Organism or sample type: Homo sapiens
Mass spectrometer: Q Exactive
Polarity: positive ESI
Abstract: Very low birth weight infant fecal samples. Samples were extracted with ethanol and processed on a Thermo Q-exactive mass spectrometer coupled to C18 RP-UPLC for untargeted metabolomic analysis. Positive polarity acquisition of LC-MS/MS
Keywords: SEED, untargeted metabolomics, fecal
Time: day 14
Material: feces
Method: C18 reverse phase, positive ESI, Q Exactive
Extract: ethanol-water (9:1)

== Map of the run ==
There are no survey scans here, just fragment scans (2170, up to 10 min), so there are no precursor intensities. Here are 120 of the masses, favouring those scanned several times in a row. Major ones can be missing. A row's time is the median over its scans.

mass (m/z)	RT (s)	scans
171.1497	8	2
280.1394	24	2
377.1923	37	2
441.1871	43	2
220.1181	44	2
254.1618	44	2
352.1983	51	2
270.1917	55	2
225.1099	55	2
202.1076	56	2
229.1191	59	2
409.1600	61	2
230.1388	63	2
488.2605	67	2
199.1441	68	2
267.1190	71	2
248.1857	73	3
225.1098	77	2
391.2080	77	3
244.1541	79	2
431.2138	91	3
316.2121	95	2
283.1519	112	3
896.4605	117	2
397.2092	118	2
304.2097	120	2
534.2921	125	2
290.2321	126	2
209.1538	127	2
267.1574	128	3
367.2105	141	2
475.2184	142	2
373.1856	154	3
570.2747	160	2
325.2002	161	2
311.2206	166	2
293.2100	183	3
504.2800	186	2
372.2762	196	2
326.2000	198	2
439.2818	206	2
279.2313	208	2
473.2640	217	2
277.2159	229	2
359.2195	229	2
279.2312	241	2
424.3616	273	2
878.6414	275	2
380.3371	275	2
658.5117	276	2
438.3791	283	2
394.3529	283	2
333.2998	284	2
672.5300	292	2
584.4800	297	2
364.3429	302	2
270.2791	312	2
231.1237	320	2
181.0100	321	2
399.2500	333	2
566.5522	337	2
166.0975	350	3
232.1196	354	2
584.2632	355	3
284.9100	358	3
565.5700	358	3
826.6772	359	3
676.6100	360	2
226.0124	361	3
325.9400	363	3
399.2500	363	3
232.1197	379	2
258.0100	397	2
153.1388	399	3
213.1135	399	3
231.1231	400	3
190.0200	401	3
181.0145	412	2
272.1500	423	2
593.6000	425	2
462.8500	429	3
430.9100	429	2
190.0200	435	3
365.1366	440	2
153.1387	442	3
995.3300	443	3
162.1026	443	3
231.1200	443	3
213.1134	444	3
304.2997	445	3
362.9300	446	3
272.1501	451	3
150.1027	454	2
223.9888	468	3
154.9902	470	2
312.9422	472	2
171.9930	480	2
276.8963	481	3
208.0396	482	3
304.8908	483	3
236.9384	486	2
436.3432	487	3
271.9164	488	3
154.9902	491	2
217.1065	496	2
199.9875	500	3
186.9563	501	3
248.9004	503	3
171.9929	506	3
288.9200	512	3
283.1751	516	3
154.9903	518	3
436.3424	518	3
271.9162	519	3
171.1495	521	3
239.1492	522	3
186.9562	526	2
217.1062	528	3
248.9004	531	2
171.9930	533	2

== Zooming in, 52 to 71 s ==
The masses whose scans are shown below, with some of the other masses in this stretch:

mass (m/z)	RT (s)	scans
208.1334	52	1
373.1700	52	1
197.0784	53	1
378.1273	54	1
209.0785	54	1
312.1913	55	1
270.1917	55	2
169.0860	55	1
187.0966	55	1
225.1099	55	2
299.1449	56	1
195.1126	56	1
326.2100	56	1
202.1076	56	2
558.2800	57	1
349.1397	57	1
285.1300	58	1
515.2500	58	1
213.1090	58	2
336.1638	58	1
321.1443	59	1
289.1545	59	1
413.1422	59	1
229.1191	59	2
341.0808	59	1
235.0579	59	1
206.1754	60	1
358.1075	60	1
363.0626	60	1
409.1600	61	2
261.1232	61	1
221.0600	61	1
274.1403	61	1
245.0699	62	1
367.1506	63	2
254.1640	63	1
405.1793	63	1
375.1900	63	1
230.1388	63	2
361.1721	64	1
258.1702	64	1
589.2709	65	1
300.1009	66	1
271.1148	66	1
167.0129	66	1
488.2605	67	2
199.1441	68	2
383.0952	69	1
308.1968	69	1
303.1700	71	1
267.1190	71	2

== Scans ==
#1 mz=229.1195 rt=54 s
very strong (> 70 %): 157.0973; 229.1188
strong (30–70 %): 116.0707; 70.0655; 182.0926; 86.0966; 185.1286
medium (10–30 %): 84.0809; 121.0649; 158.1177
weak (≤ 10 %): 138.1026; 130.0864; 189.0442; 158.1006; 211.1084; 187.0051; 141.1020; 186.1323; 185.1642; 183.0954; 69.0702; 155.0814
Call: Ion C10H17N2O4+, likely [M+H]+ of C10H16N2O4; structure open. A better scan would help confirm this. Confidence 0.70.
Candidates for C10H16N2O4 [M+H]+, with the chance of each:
- Pyroglutamylvaline, CC(C)C(NC(=O)C1CCC(=O)N1)C(=O)O: 0.17
- Hydroxyprolyl-Proline, O=C(O)C1CCCN1C(=O)C1CC(O)CN1: 0.03
- other: 0.80
Assigned peaks:
- 69.0702 = C5H9+
- 70.0655 = C4H8N+
- 84.0809 = C5H10N+
- 86.0966 = C5H12N+
- 116.0707 = C5H10NO2+
- 121.0649 = C8H9O+
- 130.0864 = C6H12NO2+ (loss of C4H5NO2)
- 141.1020 = C7H13N2O+ (loss of C3H4O3)
- 157.0973 = C7H13N2O2+ (loss of C3H4O2)
- 158.1177 = C8H16NO2+ (loss of C2HNO2)
- 185.1286 = C9H17N2O2+ (loss of CO2)
- 211.1084 = C10H15N2O3+ (loss of H2O)
- 229.1188 = C10H17N2O4+ (precursor)

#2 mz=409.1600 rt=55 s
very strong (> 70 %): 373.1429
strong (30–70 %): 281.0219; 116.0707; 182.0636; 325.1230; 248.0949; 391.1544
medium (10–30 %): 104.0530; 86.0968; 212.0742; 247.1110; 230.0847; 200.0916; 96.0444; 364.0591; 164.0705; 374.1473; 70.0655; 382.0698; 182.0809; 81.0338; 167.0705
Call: Ion formula probably C19H25N2O8+. A better scan would help confirm this.

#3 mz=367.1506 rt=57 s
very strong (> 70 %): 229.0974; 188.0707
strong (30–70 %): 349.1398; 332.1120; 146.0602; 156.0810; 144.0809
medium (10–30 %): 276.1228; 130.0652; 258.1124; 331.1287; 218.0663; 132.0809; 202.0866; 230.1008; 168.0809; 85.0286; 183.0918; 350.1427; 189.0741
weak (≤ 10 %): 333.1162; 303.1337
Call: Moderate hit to 1-beta-D-Glucopyranosyl-L-tryptophan, NC(Cc1cn(C2OC(CO)C(O)C(O)C2O)c2ccccc12)C(=O)O; C17H22N2O7 as [M+H]+. The formula is firmer than the structure.
Assigned peaks:
- 85.0286 = C4H5O2+
- 130.0652 = C9H8N+
- 132.0809 = C9H10N+
- 144.0809 = C10H10N+
- 146.0602 = C9H8NO+
- 156.0810 = C11H10N+
- 168.0809 = C12H10N+
- 183.0918 = C12H11N2+
- 188.0707 = C11H10NO2+
- 202.0866 = C12H12NO2+
- 218.0663 = C8H12NO6+
- 229.0974 = C13H13N2O2+
- 258.1124 = C15H16NO3+
- 276.1228 = C15H18NO4+ (loss of C2H5NO3)
- 303.1337 = C16H19N2O4+ (loss of CH2O2 + H2O)
- 332.1120 = C17H18NO6+ (loss of H2O + NH3)

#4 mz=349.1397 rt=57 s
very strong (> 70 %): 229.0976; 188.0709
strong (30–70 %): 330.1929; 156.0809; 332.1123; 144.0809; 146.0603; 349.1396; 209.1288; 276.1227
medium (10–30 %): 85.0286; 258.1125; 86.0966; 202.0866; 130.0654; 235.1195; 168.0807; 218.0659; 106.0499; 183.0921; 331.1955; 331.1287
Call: The ion is C17H21N2O6+. Confidence 1.00.
Assigned peaks:
- 85.0286 = C4H5O2+
- 86.0966 = C5H12N+
- 106.0499 = C3H8NO3+
- 130.0654 = C9H8N+
- 144.0809 = C10H10N+
- 146.0603 = C9H8NO+
- 156.0809 = C11H10N+
- 168.0807 = C12H10N+
- 183.0921 = C12H11N2+
- 188.0709 = C11H10NO2+
- 202.0866 = C12H12NO2+
- 209.1288 = C11H17N2O2+
- 218.0659 = C8H12NO6+
- 229.0976 = C13H13N2O2+
- 235.1195 = C13H17NO3+•
- 258.1125 = C15H16NO3+ (loss of C2H5NO3)
- 276.1227 = C15H18NO4+ (loss of C2H3NO2)
- 331.1287 = C17H19N2O5+ (loss of H2O)
- 332.1123 = C17H18NO6+ (loss of NH3)
- 349.1396 = C17H21N2O6+ (precursor)

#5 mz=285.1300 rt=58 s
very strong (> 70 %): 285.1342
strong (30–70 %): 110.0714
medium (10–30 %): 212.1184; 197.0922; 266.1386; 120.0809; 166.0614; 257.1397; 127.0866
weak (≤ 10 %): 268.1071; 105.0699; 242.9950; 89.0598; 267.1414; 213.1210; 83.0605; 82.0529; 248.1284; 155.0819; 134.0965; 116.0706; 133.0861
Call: Fragments with one fitting formula: 116.0706 C5H10NO2+, 105.0699 C8H9+, 89.0598 C4H9O2+, 83.0605 C4H7N2+. No confident formula. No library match.

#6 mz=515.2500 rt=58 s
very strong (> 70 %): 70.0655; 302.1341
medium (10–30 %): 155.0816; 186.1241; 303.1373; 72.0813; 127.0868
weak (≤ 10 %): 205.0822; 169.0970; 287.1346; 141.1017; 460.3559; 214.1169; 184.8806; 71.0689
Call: Ion C21H35N6O9+, likely [M+H]+ of C21H34N6O9; structure open. Confidence 1.00. Class: Carboxylic acids and derivatives.
Candidates for C21H34N6O9 [M+H]+, with the chance of each:
- CC(C)C(NC(=O)C(N)CC(N)=O)C(=O)N1CCCC1C(=O)NCC(=O)NC(CCC(=O)O)C(=O)O (in silico): 0.21
- other: 0.79
Assigned peaks:
- 70.0655 = C4H8N+
- 72.0813 = C4H10N+
- 127.0868 = C6H11N2O+
- 141.1017 = C7H13N2O+
- 155.0816 = C7H11N2O2+
- 169.0970 = C8H13N2O2+
- 186.1241 = C8H16N3O2+
- 205.0822 = C7H13N2O5+
- 302.1341 = C12H20N3O6+

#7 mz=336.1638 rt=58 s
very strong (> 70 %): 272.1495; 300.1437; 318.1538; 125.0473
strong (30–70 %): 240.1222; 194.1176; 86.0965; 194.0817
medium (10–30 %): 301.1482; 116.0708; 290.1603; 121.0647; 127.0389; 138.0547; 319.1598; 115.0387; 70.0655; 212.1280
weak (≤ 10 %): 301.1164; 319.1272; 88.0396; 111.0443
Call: Ion C14H26NO8+, likely [M+H]+ of C14H25NO8; structure open. Confidence 0.96. Class: Carboxylic acids and derivatives.
Assigned peaks:
- 70.0655 = C4H8N+
- 86.0965 = C5H12N+
- 88.0396 = C3H6NO2+
- 111.0443 = C6H7O2+
- 115.0387 = C5H7O3+
- 116.0708 = C5H10NO2+
- 121.0647 = C8H9O+
- 125.0473 = C6H7NO2+•
- 127.0389 = C6H7O3+
- 138.0547 = C7H8NO2+
- 194.1176 = C11H16NO2+
- 212.1280 = C11H18NO3+
- 240.1222 = C12H18NO4+
- 272.1495 = C13H22NO5+ (loss of CH2O2 + H2O)
- 290.1603 = C13H24NO6+ (loss of CH2O2)
- 300.1437 = C14H22NO6+ (loss of 2 H2O)
- 318.1538 = C14H24NO7+ (loss of H2O)

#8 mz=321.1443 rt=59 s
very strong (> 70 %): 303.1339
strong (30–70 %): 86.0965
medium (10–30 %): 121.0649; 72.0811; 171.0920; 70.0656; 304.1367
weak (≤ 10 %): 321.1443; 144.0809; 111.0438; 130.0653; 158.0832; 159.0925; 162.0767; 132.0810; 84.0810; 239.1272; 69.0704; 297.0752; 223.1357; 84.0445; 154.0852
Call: Ion formula probably C16H21N2O5+. Confidence 0.83.
Assigned peaks:
- 69.0704 = C5H9+
- 70.0656 = C4H8N+
- 72.0811 = C4H10N+
- 84.0445 = C4H6NO+
- 84.0810 = C5H10N+
- 86.0965 = C5H12N+
- 111.0438 = C6H7O2+
- 121.0649 = C8H9O+
- 130.0653 = C9H8N+
- 132.0810 = C9H10N+
- 144.0809 = C10H10N+
- 159.0925 = C10H11N2+
- 162.0767 = C6H12NO4+
- 171.0920 = C11H11N2+
- 239.1272 = C13H19O4+ (loss of C3H2N2O)
- 303.1339 = C16H19N2O4+ (loss of H2O)
- 321.1443 = C16H21N2O5+ (precursor)

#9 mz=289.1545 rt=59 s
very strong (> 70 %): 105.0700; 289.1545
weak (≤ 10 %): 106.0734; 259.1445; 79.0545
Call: The ion is C16H21N2O3+. Confidence 0.99.
Assigned peaks:
- 105.0700 = C8H9+
- 289.1545 = C16H21N2O3+ (precursor)

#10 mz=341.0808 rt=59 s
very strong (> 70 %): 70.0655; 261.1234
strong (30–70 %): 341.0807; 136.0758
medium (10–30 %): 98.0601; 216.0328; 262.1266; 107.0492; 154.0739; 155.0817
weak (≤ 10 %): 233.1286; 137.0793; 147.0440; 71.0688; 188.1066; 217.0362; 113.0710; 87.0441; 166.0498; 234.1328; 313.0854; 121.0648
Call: [M+H]+ of C14H16N2O6S; probably cyclo(Pro-sTyr), O=C1NC(Cc2ccc(OS(=O)(=O)O)cc2)C(=O)N2CCCC12 or a near isomer. Confidence 0.74. Class: Carboxylic acids and derivatives.
Assigned peaks:
- 70.0655 = C4H8N+
- 98.0601 = C5H8NO+
- 107.0492 = C7H7O+
- 136.0758 = C8H10NO+
- 147.0440 = C9H7O2+
- 154.0739 = C7H10N2O2+•
- 155.0817 = C7H11N2O2+
- 216.0328 = C8H10NO4S+
- 233.1286 = C13H17N2O2+
- 261.1234 = C14H17N2O3+ (loss of SO3)
- 341.0807 = C14H17N2O6S+ (precursor)

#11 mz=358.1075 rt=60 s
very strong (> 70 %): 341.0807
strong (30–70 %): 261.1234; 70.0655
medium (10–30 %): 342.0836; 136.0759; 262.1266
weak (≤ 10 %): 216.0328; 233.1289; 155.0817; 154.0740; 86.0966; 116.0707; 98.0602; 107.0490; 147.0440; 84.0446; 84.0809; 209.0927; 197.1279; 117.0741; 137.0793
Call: Comes out with scan 10, and together they fit one molecule, C14H16N2O6S, as [M+H]+ there and [M+NH4]+ here. The ion is then C14H20N3O6S+.
Candidates for C14H16N2O6S [M+NH4]+, with the chance of each:
- cyclo(Pro-sTyr), O=C1NC(Cc2ccc(OS(=O)(=O)O)cc2)C(=O)N2CCCC12: 0.13
- other: 0.87
Assigned peaks:
- 70.0655 = C4H8N+
- 86.0966 = C5H12N+
- 136.0759 = C8H10NO+
- 155.0817 = C7H11N2O2+
- 216.0328 = C8H10NO4S+
- 233.1289 = C13H17N2O2+
- 261.1234 = C14H17N2O3+ (loss of H3NO3S)
- 341.0807 = C14H17N2O6S+ (loss of NH3)

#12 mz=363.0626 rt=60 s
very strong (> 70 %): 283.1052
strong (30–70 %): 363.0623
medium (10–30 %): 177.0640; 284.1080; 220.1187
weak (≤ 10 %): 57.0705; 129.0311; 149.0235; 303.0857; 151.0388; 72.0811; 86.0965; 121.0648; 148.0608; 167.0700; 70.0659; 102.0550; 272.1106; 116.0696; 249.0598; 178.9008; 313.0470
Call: Comes out with scan 10, and the two masses fit one molecule, C14H16N2O6S, as [M+H]+ there and [M+Na]+ here. [M+Na]+ of C14H16N2O6S; a weak lead is cyclo(Pro-sTyr), O=C1NC(Cc2ccc(OS(=O)(=O)O)cc2)C(=O)N2CCCC12 or something close to it. Confidence 0.70. Class: Carboxylic acids and derivatives. This ion alone may not settle the call.
Assigned peaks:
- 57.0705 = C4H9+
- 72.0811 = C4H10N+
- 86.0965 = C5H12N+
- 129.0311 = C7H6NaO+
- 149.0235 = C8H5O3+
- 151.0388 = C8H7O3+
- 177.0640 = C7H10N2NaO2+
- 283.1052 = C14H16N2NaO3+ (loss of SO3)
- 303.0857 = C14H16NaO6+ (loss of N2S)
- 363.0623 = C14H16N2NaO6S+ (precursor)

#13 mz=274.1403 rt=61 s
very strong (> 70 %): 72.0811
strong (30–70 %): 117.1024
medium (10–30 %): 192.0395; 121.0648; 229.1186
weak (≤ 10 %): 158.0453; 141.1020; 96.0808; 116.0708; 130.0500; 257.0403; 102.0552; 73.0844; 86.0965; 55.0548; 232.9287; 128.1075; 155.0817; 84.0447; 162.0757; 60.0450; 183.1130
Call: Ion C11H20N3O5+, likely [M+H]+ of C11H19N3O5; structure open. Confidence 0.95.
Assigned peaks:
- 72.0811 = C4H10N+
- 96.0808 = C6H10N+
- 116.0708 = C5H10NO2+
- 117.1024 = C5H13N2O+
- 121.0648 = C8H9O+
- 130.0500 = C5H8NO3+
- 141.1020 = C7H13N2O+
- 158.0453 = C6H8NO4+
- 229.1186 = C10H17N2O4+ (loss of CH3NO)

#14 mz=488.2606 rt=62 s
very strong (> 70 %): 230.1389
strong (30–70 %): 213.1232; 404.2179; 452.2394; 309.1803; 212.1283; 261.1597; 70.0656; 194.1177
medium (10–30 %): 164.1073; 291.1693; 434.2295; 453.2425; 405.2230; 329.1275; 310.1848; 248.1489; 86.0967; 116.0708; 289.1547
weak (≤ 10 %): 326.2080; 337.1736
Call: Ion C22H38N3O9+, likely [M+H]+ of C22H37N3O9; structure open. Confidence 0.83.
Candidates for C22H37N3O9 [M+H]+, with the chance of each:
- CC(C)CC(NCC(=O)C(O)C(O)C(O)CO)C(=O)N1CCCC1C(=O)N1CCCC1C(=O)O (in silico): 0.09
- CCC(C)C(NCC(=O)C(O)C(O)C(O)CO)C(=O)N1CCCC1C(=O)N1CCCC1C(=O)O (in silico): 0.05
- other: 0.86
Assigned peaks:
- 70.0656 = C4H8N+
- 86.0967 = C5H12N+
- 116.0708 = C5H10NO2+
- 164.1073 = C10H14NO+
- 194.1177 = C11H16NO2+
- 212.1283 = C11H18NO3+
- 213.1232 = C10H17N2O3+
- 230.1389 = C11H20NO4+
- 248.1489 = C11H22NO5+
- 261.1597 = C15H21N2O2+
- 291.1693 = C16H23N2O3+
- 309.1803 = C16H25N2O4+
- 326.2080 = C16H28N3O4+
- 404.2179 = C21H30N3O5+
- 434.2295 = C22H32N3O6+ (loss of 3 H2O)
- 452.2394 = C22H34N3O7+ (loss of 2 H2O)

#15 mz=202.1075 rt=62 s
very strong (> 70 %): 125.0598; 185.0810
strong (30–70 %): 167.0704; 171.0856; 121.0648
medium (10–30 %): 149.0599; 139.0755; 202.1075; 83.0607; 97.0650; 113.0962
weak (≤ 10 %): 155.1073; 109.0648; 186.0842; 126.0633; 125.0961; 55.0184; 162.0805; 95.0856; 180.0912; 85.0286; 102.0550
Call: The ion is C9H16NO4+. Confidence 1.00.
Assigned peaks:
- 55.0184 = C3H3O+
- 85.0286 = C4H5O2+
- 95.0856 = C7H11+
- 97.0650 = C6H9O+
- 109.0648 = C7H9O+ (loss of C2H7NO3)
- 113.0962 = C7H13O+ (loss of C2H3NO3)
- 121.0648 = C8H9O+
- 125.0598 = C7H9O2+ (loss of C2H7NO2)
- 125.0961 = C8H13O+ (loss of CH3NO3)
- 139.0755 = C8H11O2+ (loss of CH5NO2)
- 149.0599 = C9H9O2+ (loss of 2 H2O + NH3)
- 167.0704 = C9H11O3+ (loss of H2O + NH3)
- 185.0810 = C9H13O4+ (loss of NH3)
- 202.1075 = C9H16NO4+ (precursor)

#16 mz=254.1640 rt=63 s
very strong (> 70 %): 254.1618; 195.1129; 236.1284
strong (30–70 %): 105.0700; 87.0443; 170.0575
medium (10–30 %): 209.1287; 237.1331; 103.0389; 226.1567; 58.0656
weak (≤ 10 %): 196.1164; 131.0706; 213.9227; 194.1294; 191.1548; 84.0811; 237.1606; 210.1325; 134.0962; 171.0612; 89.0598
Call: Fragments with one fitting formula: 134.0962 C9H12N+, 105.0700 C8H9+, 89.0598 C4H9O2+, 84.0811 C5H10N+, 58.0656 C3H8N+. No confident formula. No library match.

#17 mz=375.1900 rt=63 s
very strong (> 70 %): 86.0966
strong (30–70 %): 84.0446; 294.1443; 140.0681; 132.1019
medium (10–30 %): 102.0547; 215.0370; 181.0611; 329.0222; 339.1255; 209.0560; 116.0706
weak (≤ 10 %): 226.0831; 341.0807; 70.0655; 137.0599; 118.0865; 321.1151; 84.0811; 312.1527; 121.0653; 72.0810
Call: Fragments with one fitting formula: 121.0653 C8H9O+, 118.0865 C5H12NO2+, 116.0706 C5H10NO2+, 102.0547 C4H8NO2+, 86.0966 C5H12N+, 84.0811 C5H10N+, 84.0446 C4H6NO+, 72.0810 C4H10N+, 70.0655 C4H8N+. No confident formula. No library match.

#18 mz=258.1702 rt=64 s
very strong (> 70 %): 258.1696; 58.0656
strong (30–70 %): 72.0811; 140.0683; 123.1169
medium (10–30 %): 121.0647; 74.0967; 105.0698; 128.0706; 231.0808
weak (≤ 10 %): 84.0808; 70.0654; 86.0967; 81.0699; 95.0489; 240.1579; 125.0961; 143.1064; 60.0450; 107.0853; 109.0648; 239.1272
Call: The ion is C13H24NO4+. Confidence 0.96.
Candidates for C13H23NO4 [M+H]+, with the chance of each:
- 4-oxo-4-(2,2,6,6-tetramethylpiperidin-4-yl)oxybutanoic acid, CC1(C)CC(OC(=O)CCC(=O)O)CC(C)(C)N1: 0.08
- COC(=O)CC(=O)OC1CC(C)(C)NC(C)(C)C1: 0.07
- other: 0.85
Assigned peaks:
- 58.0656 = C3H8N+
- 70.0654 = C4H8N+
- 72.0811 = C4H10N+
- 74.0967 = C4H12N+
- 81.0699 = C6H9+
- 84.0808 = C5H10N+
- 86.0967 = C5H12N+
- 95.0489 = C6H7O+
- 105.0698 = C8H9+
- 121.0647 = C8H9O+
- 123.1169 = C9H15+
- 125.0961 = C8H13O+
- 128.0706 = C6H10NO2+
- 143.1064 = C8H15O2+
- 258.1696 = C13H24NO4+ (precursor)

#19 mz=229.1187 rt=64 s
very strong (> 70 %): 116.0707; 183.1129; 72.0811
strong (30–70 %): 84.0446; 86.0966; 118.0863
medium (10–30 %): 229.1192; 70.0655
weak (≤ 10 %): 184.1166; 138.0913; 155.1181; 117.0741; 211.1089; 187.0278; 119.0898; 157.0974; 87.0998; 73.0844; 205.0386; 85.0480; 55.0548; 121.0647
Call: Ion C10H17N2O4+, likely [M+H]+ of C10H16N2O4; structure open. Confidence 0.89. Class: Carboxylic acids and derivatives.
Candidates for C10H16N2O4 [M+H]+, with the chance of each:
- Pyroglutamylvaline, CC(C)C(NC(=O)C1CCC(=O)N1)C(=O)O: 0.24
- Hydroxyprolyl-Proline, O=C(O)C1CCCN1C(=O)C1CC(O)CN1: 0.03
- CC(C)C(N)C(=O)N1C(=O)CCC1C(=O)O: 0.03
- other: 0.70
Assigned peaks:
- 70.0655 = C4H8N+
- 72.0811 = C4H10N+
- 84.0446 = C4H6NO+
- 86.0966 = C5H12N+
- 116.0707 = C5H10NO2+
- 118.0863 = C5H12NO2+
- 138.0913 = C8H12NO+ (loss of C2H5NO3)
- 155.1181 = C8H15N2O+ (loss of C2H2O3)
- 183.1129 = C9H15N2O2+ (loss of CH2O2)
- 211.1089 = C10H15N2O3+ (loss of H2O)
- 229.1192 = C10H17N2O4+ (precursor)

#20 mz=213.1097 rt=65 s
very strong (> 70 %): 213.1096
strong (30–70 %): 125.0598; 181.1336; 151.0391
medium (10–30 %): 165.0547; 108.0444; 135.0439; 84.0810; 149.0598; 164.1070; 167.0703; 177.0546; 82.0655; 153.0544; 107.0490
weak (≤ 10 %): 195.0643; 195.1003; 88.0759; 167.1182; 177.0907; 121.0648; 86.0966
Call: Losses from the precursor: H2O to 195.1003. Fragments with one fitting formula: 167.1182 C9H15N2O+, 88.0759 C4H10NO+, 84.0810 C5H10N+, 82.0655 C5H8N+. No confident formula. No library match.

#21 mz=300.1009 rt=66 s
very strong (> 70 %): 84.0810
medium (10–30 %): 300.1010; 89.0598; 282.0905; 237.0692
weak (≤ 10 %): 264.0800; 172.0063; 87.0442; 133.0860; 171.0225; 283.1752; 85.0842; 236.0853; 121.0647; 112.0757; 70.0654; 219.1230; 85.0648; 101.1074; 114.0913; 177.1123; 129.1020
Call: Ion C12H18N3O4S+, likely [M+H]+ of C12H17N3O4S; structure open. Confidence 0.92.
Candidates for C12H17N3O4S [M+H]+, with the chance of each:
- CC(=O)c1nc(C(=O)NC(CCCCN)C(=O)O)cs1 (in silico): 0.14
- other: 0.86
Assigned peaks:
- 84.0810 = C5H10N+
- 87.0442 = C4H7O2+
- 89.0598 = C4H9O2+
- 133.0860 = C6H13O3+
- 171.0225 = C6H7N2O2S+
- 172.0063 = C6H6NO3S+
- 236.0853 = C11H14N3OS+ (loss of CH2O2 + H2O)
- 237.0692 = C11H13N2O2S+ (loss of CH5NO2)
- 264.0800 = C12H14N3O2S+ (loss of 2 H2O)
- 282.0905 = C12H16N3O3S+ (loss of H2O)
- 300.1010 = C12H18N3O4S+ (precursor)

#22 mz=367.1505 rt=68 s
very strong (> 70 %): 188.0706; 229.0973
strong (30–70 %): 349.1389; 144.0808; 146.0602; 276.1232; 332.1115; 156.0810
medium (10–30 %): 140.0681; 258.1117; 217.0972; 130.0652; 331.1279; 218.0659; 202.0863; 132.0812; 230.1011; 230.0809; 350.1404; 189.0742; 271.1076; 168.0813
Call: [M+H]+ of C17H22N2O7; probably 1-beta-D-Glucopyranosyl-L-tryptophan, NC(Cc1cn(C2OC(CO)C(O)C(O)C2O)c2ccccc12)C(=O)O or a near isomer. Confidence 0.85.
Assigned peaks:
- 130.0652 = C9H8N+
- 132.0812 = C9H10N+
- 144.0808 = C10H10N+
- 146.0602 = C9H8NO+
- 156.0810 = C11H10N+
- 168.0813 = C12H10N+
- 188.0706 = C11H10NO2+
- 202.0863 = C12H12NO2+
- 217.0972 = C12H13N2O2+
- 218.0659 = C8H12NO6+
- 229.0973 = C13H13N2O2+
- 230.0809 = C13H12NO3+
- 258.1117 = C15H16NO3+
- 271.1076 = C15H15N2O3+
- 276.1232 = C15H18NO4+ (loss of C2H5NO3)
- 331.1279 = C17H19N2O5+ (loss of 2 H2O)
- 332.1115 = C17H18NO6+ (loss of H2O + NH3)
- 349.1389 = C17H21N2O6+ (loss of H2O)

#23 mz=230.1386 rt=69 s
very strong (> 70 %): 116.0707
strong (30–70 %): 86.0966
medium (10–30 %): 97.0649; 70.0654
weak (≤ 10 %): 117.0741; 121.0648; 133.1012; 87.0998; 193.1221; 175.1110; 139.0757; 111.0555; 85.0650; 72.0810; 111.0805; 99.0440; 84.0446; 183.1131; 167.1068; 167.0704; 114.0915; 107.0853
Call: The ion is C11H20NO4+. Confidence 1.00.
Assigned peaks:
- 70.0654 = C4H8N+
- 86.0966 = C5H12N+
- 97.0649 = C6H9O+
- 116.0707 = C5H10NO2+
- 121.0648 = C8H9O+
- 133.1012 = C10H13+

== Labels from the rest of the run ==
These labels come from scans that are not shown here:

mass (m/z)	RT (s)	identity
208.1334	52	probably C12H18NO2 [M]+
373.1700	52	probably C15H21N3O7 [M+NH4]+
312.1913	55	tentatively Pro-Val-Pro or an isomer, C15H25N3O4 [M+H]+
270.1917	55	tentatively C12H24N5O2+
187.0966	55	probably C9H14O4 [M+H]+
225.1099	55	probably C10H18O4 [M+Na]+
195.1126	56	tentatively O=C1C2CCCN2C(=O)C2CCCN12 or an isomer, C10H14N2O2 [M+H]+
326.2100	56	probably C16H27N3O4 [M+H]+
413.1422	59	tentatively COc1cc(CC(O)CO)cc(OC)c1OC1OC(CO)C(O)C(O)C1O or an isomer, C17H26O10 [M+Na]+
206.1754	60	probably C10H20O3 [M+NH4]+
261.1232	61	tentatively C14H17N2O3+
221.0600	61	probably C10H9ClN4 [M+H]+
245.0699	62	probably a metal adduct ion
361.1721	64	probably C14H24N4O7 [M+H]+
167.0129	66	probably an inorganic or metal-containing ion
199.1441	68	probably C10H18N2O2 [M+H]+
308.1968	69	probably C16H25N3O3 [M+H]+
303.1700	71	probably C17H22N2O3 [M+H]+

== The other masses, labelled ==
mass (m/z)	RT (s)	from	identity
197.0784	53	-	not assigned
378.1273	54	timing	probably [M+Na]+ of the molecule that gives 373.1700 (C15H21N3O7)
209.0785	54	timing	probably [M+Na]+ of the molecule that gives 187.0966 (C9H14O4)
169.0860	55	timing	probably [M+H-H2O]+ of the molecule that gives 187.0966 (C9H14O4)
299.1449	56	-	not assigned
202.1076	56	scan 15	C9H16NO4+
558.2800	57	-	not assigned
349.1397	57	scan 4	C17H21N2O6+
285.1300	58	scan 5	not assigned
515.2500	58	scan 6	probably C21H34N6O9 [M+H]+
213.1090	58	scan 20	not assigned
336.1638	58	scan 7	probably C14H25NO8 [M+H]+
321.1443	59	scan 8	tentatively C16H21N2O5+
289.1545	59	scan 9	C16H21N2O3+
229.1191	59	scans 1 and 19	probably C10H16N2O4 [M+H]+
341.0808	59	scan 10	likely cyclo(Pro-sTyr) or an isomer, C14H16N2O6S [M+H]+
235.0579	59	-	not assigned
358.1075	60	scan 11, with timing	probably [M+NH4]+ of the molecule that gives 341.0808 (likely cyclo(Pro-sTyr) or an isomer)
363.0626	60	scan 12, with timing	probably [M+Na]+ of the molecule that gives 341.0808 (likely cyclo(Pro-sTyr) or an isomer)
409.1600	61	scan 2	tentatively C19H25N2O8+
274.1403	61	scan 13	probably C11H19N3O5 [M+H]+
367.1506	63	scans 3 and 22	likely 1-beta-D-Glucopyranosyl-L-tryptophan or an isomer, C17H22N2O7 [M+H]+
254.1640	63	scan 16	not assigned
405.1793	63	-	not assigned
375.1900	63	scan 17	not assigned
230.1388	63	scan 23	C11H20NO4+
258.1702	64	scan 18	C13H24NO4+
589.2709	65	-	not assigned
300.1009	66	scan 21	probably C12H17N3O4S [M+H]+
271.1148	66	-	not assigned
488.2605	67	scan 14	probably C22H37N3O9 [M+H]+
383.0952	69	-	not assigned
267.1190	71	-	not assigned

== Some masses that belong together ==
- At 52 s, 2 masses probably come from one molecule, C15H21N3O7: 373.1700 [M+NH4]+ and 378.1273 [M+Na]+.
- At 55 s, 3 masses probably come from one molecule, C9H14O4: 187.0966 [M+H]+, 209.0785 [M+Na]+ and 169.0860 [M+H-H2O]+.
- At 59 s, 3 masses probably come from one molecule, likely cyclo(Pro-sTyr) or an isomer (C14H16N2O6S): 341.0808 [M+H]+, 363.0626 [M+Na]+ and 358.1075 [M+NH4]+.